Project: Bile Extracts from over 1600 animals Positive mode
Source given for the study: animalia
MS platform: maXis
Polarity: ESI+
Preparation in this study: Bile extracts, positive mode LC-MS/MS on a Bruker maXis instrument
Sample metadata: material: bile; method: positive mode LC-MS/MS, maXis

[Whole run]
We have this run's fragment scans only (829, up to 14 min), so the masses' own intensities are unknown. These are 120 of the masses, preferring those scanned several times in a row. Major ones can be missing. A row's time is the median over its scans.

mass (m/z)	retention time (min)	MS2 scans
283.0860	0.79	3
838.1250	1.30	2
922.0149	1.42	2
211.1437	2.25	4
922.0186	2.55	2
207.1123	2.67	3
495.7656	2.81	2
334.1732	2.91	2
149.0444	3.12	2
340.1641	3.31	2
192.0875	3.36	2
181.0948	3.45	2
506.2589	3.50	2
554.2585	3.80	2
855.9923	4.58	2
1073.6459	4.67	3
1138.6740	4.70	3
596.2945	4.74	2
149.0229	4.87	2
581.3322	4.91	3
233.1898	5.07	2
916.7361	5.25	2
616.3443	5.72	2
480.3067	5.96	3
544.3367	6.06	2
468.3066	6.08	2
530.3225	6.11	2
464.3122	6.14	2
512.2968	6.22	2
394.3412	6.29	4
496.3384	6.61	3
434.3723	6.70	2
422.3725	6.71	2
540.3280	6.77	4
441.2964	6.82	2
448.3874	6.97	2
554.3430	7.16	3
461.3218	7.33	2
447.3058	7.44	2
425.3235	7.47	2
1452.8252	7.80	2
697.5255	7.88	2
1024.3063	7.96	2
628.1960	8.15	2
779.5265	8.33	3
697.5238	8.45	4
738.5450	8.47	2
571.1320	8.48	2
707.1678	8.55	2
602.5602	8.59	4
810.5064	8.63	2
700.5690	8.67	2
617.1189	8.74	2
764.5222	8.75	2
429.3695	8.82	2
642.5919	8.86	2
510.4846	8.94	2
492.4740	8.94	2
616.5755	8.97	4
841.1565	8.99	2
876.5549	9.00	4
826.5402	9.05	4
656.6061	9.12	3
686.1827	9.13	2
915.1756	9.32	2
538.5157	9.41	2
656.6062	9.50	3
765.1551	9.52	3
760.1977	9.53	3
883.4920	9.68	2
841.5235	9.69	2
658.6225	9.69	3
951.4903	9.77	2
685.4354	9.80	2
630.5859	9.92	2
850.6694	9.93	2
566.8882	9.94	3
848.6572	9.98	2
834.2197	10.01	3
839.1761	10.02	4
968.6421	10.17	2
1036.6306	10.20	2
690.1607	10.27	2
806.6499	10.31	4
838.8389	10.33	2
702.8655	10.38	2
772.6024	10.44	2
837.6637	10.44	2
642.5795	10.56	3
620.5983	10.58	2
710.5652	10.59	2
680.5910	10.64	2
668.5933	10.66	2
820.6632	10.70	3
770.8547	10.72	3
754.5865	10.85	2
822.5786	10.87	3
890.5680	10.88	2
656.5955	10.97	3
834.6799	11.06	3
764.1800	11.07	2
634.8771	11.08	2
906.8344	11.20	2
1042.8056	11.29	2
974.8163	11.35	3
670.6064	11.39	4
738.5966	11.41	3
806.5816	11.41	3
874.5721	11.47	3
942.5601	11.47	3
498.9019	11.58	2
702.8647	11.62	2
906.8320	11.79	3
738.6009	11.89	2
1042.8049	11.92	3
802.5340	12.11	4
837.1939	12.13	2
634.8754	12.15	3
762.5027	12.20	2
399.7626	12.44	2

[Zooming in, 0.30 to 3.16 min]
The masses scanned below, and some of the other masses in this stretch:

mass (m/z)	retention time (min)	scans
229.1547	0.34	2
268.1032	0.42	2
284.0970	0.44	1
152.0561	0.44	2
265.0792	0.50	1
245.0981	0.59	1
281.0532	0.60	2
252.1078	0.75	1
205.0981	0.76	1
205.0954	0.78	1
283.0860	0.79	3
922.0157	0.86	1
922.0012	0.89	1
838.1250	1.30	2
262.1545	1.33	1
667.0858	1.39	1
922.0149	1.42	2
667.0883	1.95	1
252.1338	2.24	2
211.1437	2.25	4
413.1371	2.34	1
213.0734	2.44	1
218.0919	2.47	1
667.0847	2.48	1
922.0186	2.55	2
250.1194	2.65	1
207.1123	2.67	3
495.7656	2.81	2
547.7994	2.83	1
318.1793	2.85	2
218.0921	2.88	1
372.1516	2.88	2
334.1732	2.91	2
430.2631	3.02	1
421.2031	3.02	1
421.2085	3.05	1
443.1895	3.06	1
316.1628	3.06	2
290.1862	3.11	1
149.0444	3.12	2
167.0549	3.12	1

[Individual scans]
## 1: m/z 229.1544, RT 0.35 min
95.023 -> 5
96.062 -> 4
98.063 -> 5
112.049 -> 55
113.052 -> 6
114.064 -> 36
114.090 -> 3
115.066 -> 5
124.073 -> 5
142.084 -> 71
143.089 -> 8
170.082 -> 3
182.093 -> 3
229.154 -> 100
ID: The ion is C11H21N2O3+. A better scan would help confirm this.

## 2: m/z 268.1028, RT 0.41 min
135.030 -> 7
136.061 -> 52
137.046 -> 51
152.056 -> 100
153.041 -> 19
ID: Tentatively Adenosine, Nc1ncnc2c1ncn2C1OC(CO)C(O)C1O (C10H13N5O4, [M+H]+).
Peaks: 135.030 C5H3N4O+; 136.061 C5H6N5+; 137.046 C5H5N4O+; 152.056 C5H6N5O+; 153.041 C5H5N4O2+
Candidates for C10H13N5O4 [M+H]+, with the chance of each: Adenosine, Nc1ncnc2c1ncn2C1OC(CO)C(O)C1O: 0.63; 2'-Deoxyguanosine, N=c1nc(O)c2ncn(C3CC(O)C(CO)O3)c2[nH]1: 0.03; something else: 0.34

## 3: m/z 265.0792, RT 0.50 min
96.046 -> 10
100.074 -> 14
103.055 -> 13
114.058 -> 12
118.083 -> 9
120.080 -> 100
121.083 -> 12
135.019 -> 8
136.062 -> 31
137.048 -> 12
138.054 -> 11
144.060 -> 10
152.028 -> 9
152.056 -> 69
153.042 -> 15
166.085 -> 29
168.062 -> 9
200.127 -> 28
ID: Ion formula probably C10H14N2NaO5+. Another ion of the same compound would help confirm this.
Peaks: 100.074 C5H10NO+; 103.055 C8H7+; 120.080 C8H10N+; 136.062 C7H8N2O+•; 138.054 C7H8NO2+; 166.085 C9H12NO2+; 168.062 C6H11NNaO3+

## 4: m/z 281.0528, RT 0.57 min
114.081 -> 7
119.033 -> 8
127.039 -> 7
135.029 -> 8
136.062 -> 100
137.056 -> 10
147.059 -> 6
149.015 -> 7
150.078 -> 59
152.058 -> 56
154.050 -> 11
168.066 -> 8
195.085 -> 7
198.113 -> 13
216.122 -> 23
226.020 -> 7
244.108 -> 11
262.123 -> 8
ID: Ion formula probably C10H14KN2O5+. Another ion of the same compound would help confirm this.
Peaks: 119.033 C4H7O4+; 127.039 C6H7O3+; 135.029 C4H7O5+; 136.062 C7H8N2O+•; 137.056 C3H9N2O4+; 150.078 C8H10N2O+•; 152.058 C7H8N2O2+•; 154.050 C7H8NO3+

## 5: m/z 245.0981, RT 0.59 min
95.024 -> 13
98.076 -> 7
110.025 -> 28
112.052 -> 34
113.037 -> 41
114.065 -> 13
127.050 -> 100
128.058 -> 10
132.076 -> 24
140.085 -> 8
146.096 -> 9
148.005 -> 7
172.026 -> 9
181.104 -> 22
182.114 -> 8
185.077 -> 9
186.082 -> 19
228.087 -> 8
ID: By mass alone: 114.065 C4H8N3O+.

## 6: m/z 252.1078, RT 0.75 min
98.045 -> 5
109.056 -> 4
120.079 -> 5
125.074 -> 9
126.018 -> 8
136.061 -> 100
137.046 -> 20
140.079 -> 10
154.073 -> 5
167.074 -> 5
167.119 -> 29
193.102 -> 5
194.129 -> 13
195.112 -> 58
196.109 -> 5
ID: Likely formula C10H13N5O3 ([M+H]+, ion C10H14N5O3+). A better scan would help confirm this.
Peaks: 126.018 C5H4NO3+; 136.061 C5H6N5+; 137.046 C7H7NO2+•; 196.109 C9H14N3O2+

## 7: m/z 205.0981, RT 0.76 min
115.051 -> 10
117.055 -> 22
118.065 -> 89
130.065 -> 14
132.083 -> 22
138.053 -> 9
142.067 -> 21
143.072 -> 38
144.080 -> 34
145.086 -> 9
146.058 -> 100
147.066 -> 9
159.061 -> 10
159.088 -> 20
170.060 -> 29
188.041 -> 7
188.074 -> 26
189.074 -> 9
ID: Mass differences fit H2O + NH3 to 170.060, C2H5NO2 to 130.065. By mass alone: 144.080 C10H10N+, 130.065 C9H8N+, 118.065 C8H8N+.

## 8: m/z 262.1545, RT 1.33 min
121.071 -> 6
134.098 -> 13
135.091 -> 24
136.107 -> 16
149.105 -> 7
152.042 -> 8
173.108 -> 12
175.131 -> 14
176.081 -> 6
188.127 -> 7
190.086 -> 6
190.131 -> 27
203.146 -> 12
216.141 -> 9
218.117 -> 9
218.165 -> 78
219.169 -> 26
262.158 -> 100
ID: Mass differences fit CO2 to 218.165. By mass alone: 135.091 C8H11N2+.

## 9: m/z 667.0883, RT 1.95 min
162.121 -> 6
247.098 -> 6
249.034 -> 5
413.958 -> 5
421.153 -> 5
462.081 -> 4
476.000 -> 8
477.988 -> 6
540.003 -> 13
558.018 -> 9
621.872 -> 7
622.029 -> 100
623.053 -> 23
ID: Mass differences fit C2H7N to 622.029.

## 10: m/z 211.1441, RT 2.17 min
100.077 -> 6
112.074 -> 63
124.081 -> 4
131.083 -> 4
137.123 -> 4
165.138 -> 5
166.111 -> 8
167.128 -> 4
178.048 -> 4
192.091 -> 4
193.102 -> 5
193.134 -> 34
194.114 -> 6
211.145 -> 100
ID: Likely formula C11H18N2O2 ([M+H]+, ion C11H19N2O2+).
Peaks: 112.074 C6H10NO+; 165.138 C10H17N2+; 193.134 C11H17N2O+; 211.145 C11H19N2O2+ precursor

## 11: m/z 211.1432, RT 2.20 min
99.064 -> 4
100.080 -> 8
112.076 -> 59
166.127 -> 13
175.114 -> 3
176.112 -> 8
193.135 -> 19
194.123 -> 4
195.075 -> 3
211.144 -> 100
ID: Ion formula probably C11H19N2O2+.
Peaks: 112.076 C6H10NO+; 211.144 C11H19N2O2+ precursor

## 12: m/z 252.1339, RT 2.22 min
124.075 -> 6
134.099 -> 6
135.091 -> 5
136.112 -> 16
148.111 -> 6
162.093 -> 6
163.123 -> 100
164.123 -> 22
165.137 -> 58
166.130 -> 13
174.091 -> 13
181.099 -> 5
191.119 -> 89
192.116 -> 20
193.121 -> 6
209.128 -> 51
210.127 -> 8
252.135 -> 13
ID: Mass differences fit HNCO to 209.128. By mass alone: 148.111 C10H14N+, 136.112 C9H14N+.

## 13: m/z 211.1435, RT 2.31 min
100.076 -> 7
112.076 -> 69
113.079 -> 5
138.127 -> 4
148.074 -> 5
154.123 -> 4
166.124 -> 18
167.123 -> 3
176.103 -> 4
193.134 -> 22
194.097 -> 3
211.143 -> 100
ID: Ion formula probably C11H19N2O2+.
Peaks: 100.076 C5H10NO+; 112.076 C6H10NO+; 138.127 C9H16N+; 148.074 C9H10NO+; 154.123 C9H16NO+; 211.143 C11H19N2O2+ precursor

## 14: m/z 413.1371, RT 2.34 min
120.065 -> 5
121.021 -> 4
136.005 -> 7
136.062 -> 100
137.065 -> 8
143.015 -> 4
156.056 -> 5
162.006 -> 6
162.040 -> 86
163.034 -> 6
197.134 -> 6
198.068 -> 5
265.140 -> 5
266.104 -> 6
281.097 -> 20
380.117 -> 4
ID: Likely N6-Threonylcarbamoyladenosine, CC(O)C(NC(=O)Nc1ncnc2c1ncn2C1OC(CO)C(O)C1O)C(=O)O (C15H20N6O8, [M+H]+).
Peaks: 120.065 C4H10NO3+ (piece *NC(C(=O)O)C(C)O); 136.062 C5H6N5+ protonated adenine; 156.056 C9H6N3+; 163.034 C4H7N2O5+; 266.104 C14H12N5O+
Candidates for C15H20N6O8 [M+H]+, with the chance of each: N6-Threonylcarbamoyladenosine, CC(O)C(NC(=O)Nc1ncnc2c1ncn2C1OC(CO)C(O)C1O)C(=O)O: 0.73; something else: 0.27

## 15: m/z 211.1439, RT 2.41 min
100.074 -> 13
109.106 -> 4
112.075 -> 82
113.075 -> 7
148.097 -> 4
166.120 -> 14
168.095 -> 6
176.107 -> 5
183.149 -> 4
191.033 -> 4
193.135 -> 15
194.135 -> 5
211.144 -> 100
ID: Ion formula probably C11H19N2O2+.
Peaks: 100.074 C5H10NO+; 112.075 C6H10NO+; 176.107 C11H14NO+; 183.149 C10H19N2O+; 211.144 C11H19N2O2+ precursor

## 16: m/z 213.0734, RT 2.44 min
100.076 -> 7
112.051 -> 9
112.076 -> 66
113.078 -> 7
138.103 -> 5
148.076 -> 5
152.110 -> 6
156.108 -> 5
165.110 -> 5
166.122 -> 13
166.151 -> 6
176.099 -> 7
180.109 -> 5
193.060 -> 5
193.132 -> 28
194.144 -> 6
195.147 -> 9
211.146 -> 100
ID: No annotation.

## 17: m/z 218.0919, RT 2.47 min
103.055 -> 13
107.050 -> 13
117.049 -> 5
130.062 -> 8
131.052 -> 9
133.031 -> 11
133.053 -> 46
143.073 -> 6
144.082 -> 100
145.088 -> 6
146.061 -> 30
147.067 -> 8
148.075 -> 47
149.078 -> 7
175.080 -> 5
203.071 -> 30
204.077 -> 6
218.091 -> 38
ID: Ion formula probably C11H12N3O2+. The call may need more than this one scan.

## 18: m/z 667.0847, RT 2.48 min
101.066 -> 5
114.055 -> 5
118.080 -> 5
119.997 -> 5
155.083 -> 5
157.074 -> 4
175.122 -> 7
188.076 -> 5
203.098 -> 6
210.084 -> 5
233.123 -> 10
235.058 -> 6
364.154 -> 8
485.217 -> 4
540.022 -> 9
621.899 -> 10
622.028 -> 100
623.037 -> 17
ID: Mass differences fit C2H7N to 622.028. By mass alone: 114.055 C5H8NO2+.

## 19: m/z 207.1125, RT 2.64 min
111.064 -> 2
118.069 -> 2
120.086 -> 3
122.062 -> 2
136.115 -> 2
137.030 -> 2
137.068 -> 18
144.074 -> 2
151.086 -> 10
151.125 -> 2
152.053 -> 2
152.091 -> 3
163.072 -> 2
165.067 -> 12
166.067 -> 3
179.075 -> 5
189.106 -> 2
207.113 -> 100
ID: Ion formula probably C11H15N2O2+.

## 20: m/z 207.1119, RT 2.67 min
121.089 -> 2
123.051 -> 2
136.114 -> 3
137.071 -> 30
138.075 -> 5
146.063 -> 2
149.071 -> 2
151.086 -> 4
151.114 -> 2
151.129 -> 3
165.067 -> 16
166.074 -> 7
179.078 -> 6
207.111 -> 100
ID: Ion formula probably C11H15N2O2+. A better scan would help confirm this.
Peaks: 137.071 C7H9N2O+; 149.071 C8H9N2O+; 151.086 C8H11N2O+; 166.074 C8H10N2O2+•; 207.111 C11H15N2O2+ precursor

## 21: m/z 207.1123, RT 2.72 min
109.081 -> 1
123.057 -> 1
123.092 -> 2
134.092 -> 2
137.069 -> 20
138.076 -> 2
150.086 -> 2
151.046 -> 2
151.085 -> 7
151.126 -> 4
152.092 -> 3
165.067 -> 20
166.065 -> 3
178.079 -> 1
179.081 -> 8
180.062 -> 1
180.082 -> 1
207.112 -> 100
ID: Ion formula probably C11H15N2O2+. A better scan would help confirm this.
Peaks: 137.069 C7H9N2O+; 151.085 C8H11N2O+; 179.081 C9H11N2O2+; 207.112 C11H15N2O2+ precursor

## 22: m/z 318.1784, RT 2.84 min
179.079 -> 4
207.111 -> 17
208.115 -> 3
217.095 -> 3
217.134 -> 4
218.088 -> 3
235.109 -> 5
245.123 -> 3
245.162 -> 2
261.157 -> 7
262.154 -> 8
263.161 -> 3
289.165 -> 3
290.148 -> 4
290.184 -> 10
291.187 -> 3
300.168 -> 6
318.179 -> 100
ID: Mass differences fit H2O to 300.168, CO to 290.184, C2H4 to 290.148. Formula candidates: C17H24N3O3+ 0.36.

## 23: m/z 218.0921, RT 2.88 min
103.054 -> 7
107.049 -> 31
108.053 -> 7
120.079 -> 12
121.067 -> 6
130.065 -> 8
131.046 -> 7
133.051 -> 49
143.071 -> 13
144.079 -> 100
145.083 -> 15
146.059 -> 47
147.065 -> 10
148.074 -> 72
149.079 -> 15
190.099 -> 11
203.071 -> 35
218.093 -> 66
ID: Likely formula C11H11N3O2 ([M+H]+, ion C11H12N3O2+). Likely class: Carboxylic acids and derivatives.
Peaks: 103.054 C8H7+; 107.049 C7H7O+; 120.079 C8H10N+; 130.065 C9H8N+; 133.051 C8H7NO+•; 144.079 C10H10N+; 146.059 C9H8NO+; 148.074 C9H10NO+; 218.093 C11H12N3O2+ precursor
Candidates for C11H11N3O2 [M+H]+, with the chance of each: CN1C(=N)NC(=O)C1=Cc1ccc(O)cc1: 0.39; something else: 0.61

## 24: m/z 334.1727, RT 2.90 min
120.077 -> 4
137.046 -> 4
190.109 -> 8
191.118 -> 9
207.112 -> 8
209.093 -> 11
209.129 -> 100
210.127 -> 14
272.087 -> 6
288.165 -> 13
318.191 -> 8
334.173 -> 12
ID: Formula candidates: C17H24N3O4+ 0.25.

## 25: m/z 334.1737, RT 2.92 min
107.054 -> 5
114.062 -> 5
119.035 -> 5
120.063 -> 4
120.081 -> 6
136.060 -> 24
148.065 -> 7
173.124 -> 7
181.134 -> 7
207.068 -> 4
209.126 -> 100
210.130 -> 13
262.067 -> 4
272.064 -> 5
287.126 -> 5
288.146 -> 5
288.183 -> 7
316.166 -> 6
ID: Formula candidates: C17H24N3O4+ 0.81. The first would be C17H23N3O4 as [M+H]+. Under C17H24N3O4+: assigned product ions: 316.166 C17H22N3O3+, 209.126 C11H17N2O2+, 181.134 C10H17N2O+, 136.060 C4H10NO4+, 120.081 C8H10N+.

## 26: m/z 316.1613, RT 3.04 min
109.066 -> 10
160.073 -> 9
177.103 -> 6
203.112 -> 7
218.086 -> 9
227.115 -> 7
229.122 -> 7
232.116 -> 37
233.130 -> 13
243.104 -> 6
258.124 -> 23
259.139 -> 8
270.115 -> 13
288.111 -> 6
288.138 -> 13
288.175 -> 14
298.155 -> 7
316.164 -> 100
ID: Ion formula probably C17H22N3O3+. A better scan would help confirm this.

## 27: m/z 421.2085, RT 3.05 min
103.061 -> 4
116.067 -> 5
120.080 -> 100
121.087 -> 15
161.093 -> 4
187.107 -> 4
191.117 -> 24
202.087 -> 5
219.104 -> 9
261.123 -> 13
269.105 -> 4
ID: By mass alone: 120.080 C8H10N+. Formula candidates: C17H33N4O6S+ 0.09.

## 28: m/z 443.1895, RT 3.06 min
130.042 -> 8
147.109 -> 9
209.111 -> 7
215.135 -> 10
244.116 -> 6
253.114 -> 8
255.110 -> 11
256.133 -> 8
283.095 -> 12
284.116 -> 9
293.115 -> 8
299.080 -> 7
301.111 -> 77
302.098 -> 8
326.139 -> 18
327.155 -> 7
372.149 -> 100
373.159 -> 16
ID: Ion formula probably C21H31O10+. A better scan would help confirm this. Some main peaks are unassigned, so the spectrum may be mixed.

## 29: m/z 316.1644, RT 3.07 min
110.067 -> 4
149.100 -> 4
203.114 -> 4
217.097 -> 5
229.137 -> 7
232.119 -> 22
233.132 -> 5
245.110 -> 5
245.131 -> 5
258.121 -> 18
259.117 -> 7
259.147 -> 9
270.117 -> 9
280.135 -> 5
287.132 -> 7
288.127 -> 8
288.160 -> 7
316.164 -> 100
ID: Likely formula C17H21N3O3 ([M+H]+, ion C17H22N3O3+).

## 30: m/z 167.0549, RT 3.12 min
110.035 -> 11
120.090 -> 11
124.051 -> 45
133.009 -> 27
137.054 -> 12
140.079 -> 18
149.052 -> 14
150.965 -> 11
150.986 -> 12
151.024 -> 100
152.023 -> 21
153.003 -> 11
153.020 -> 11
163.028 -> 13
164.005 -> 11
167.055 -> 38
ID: Ion formula probably C5H11O6+. A better scan would help confirm this. Some main peaks are unassigned, so the spectrum may be mixed.

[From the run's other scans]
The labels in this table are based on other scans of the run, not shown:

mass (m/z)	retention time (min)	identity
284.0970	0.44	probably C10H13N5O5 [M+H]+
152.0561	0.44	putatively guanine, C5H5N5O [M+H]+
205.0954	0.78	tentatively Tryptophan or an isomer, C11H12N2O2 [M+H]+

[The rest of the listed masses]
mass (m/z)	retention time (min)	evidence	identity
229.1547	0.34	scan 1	probably C11H21N2O3+
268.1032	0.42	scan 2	tentatively Adenosine, C10H13N5O4 [M+H]+
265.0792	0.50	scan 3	tentatively C10H14N2NaO5+
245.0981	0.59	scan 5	unassigned
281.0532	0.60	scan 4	tentatively C10H14KN2O5+
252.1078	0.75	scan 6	probably C10H13N5O3 [M+H]+
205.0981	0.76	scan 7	unassigned
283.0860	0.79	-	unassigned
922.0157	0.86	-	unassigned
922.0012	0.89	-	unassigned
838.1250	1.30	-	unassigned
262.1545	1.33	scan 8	unassigned
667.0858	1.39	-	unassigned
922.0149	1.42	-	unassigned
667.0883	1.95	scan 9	unassigned
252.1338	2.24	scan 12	unassigned
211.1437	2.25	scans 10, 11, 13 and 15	probably C11H18N2O2 [M+H]+
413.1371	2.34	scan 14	likely N6-Threonylcarbamoyladenosine, C15H20N6O8 [M+H]+
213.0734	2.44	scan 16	unassigned
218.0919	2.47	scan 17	tentatively C11H12N3O2+
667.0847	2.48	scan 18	unassigned
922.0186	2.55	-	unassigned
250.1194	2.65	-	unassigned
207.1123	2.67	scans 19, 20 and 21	tentatively C11H15N2O2+
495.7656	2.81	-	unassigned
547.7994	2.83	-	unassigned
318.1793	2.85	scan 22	unassigned
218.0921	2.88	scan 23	probably C11H11N3O2 [M+H]+
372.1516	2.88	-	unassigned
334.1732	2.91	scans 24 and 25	unassigned
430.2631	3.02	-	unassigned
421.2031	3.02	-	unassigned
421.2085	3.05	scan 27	unassigned
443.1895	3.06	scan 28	tentatively C21H31O10+ (the spectrum may be mixed)
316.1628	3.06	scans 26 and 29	probably C17H21N3O3 [M+H]+
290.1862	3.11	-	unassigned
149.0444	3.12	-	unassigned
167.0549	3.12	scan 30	tentatively C5H11O6+ (the spectrum may be mixed)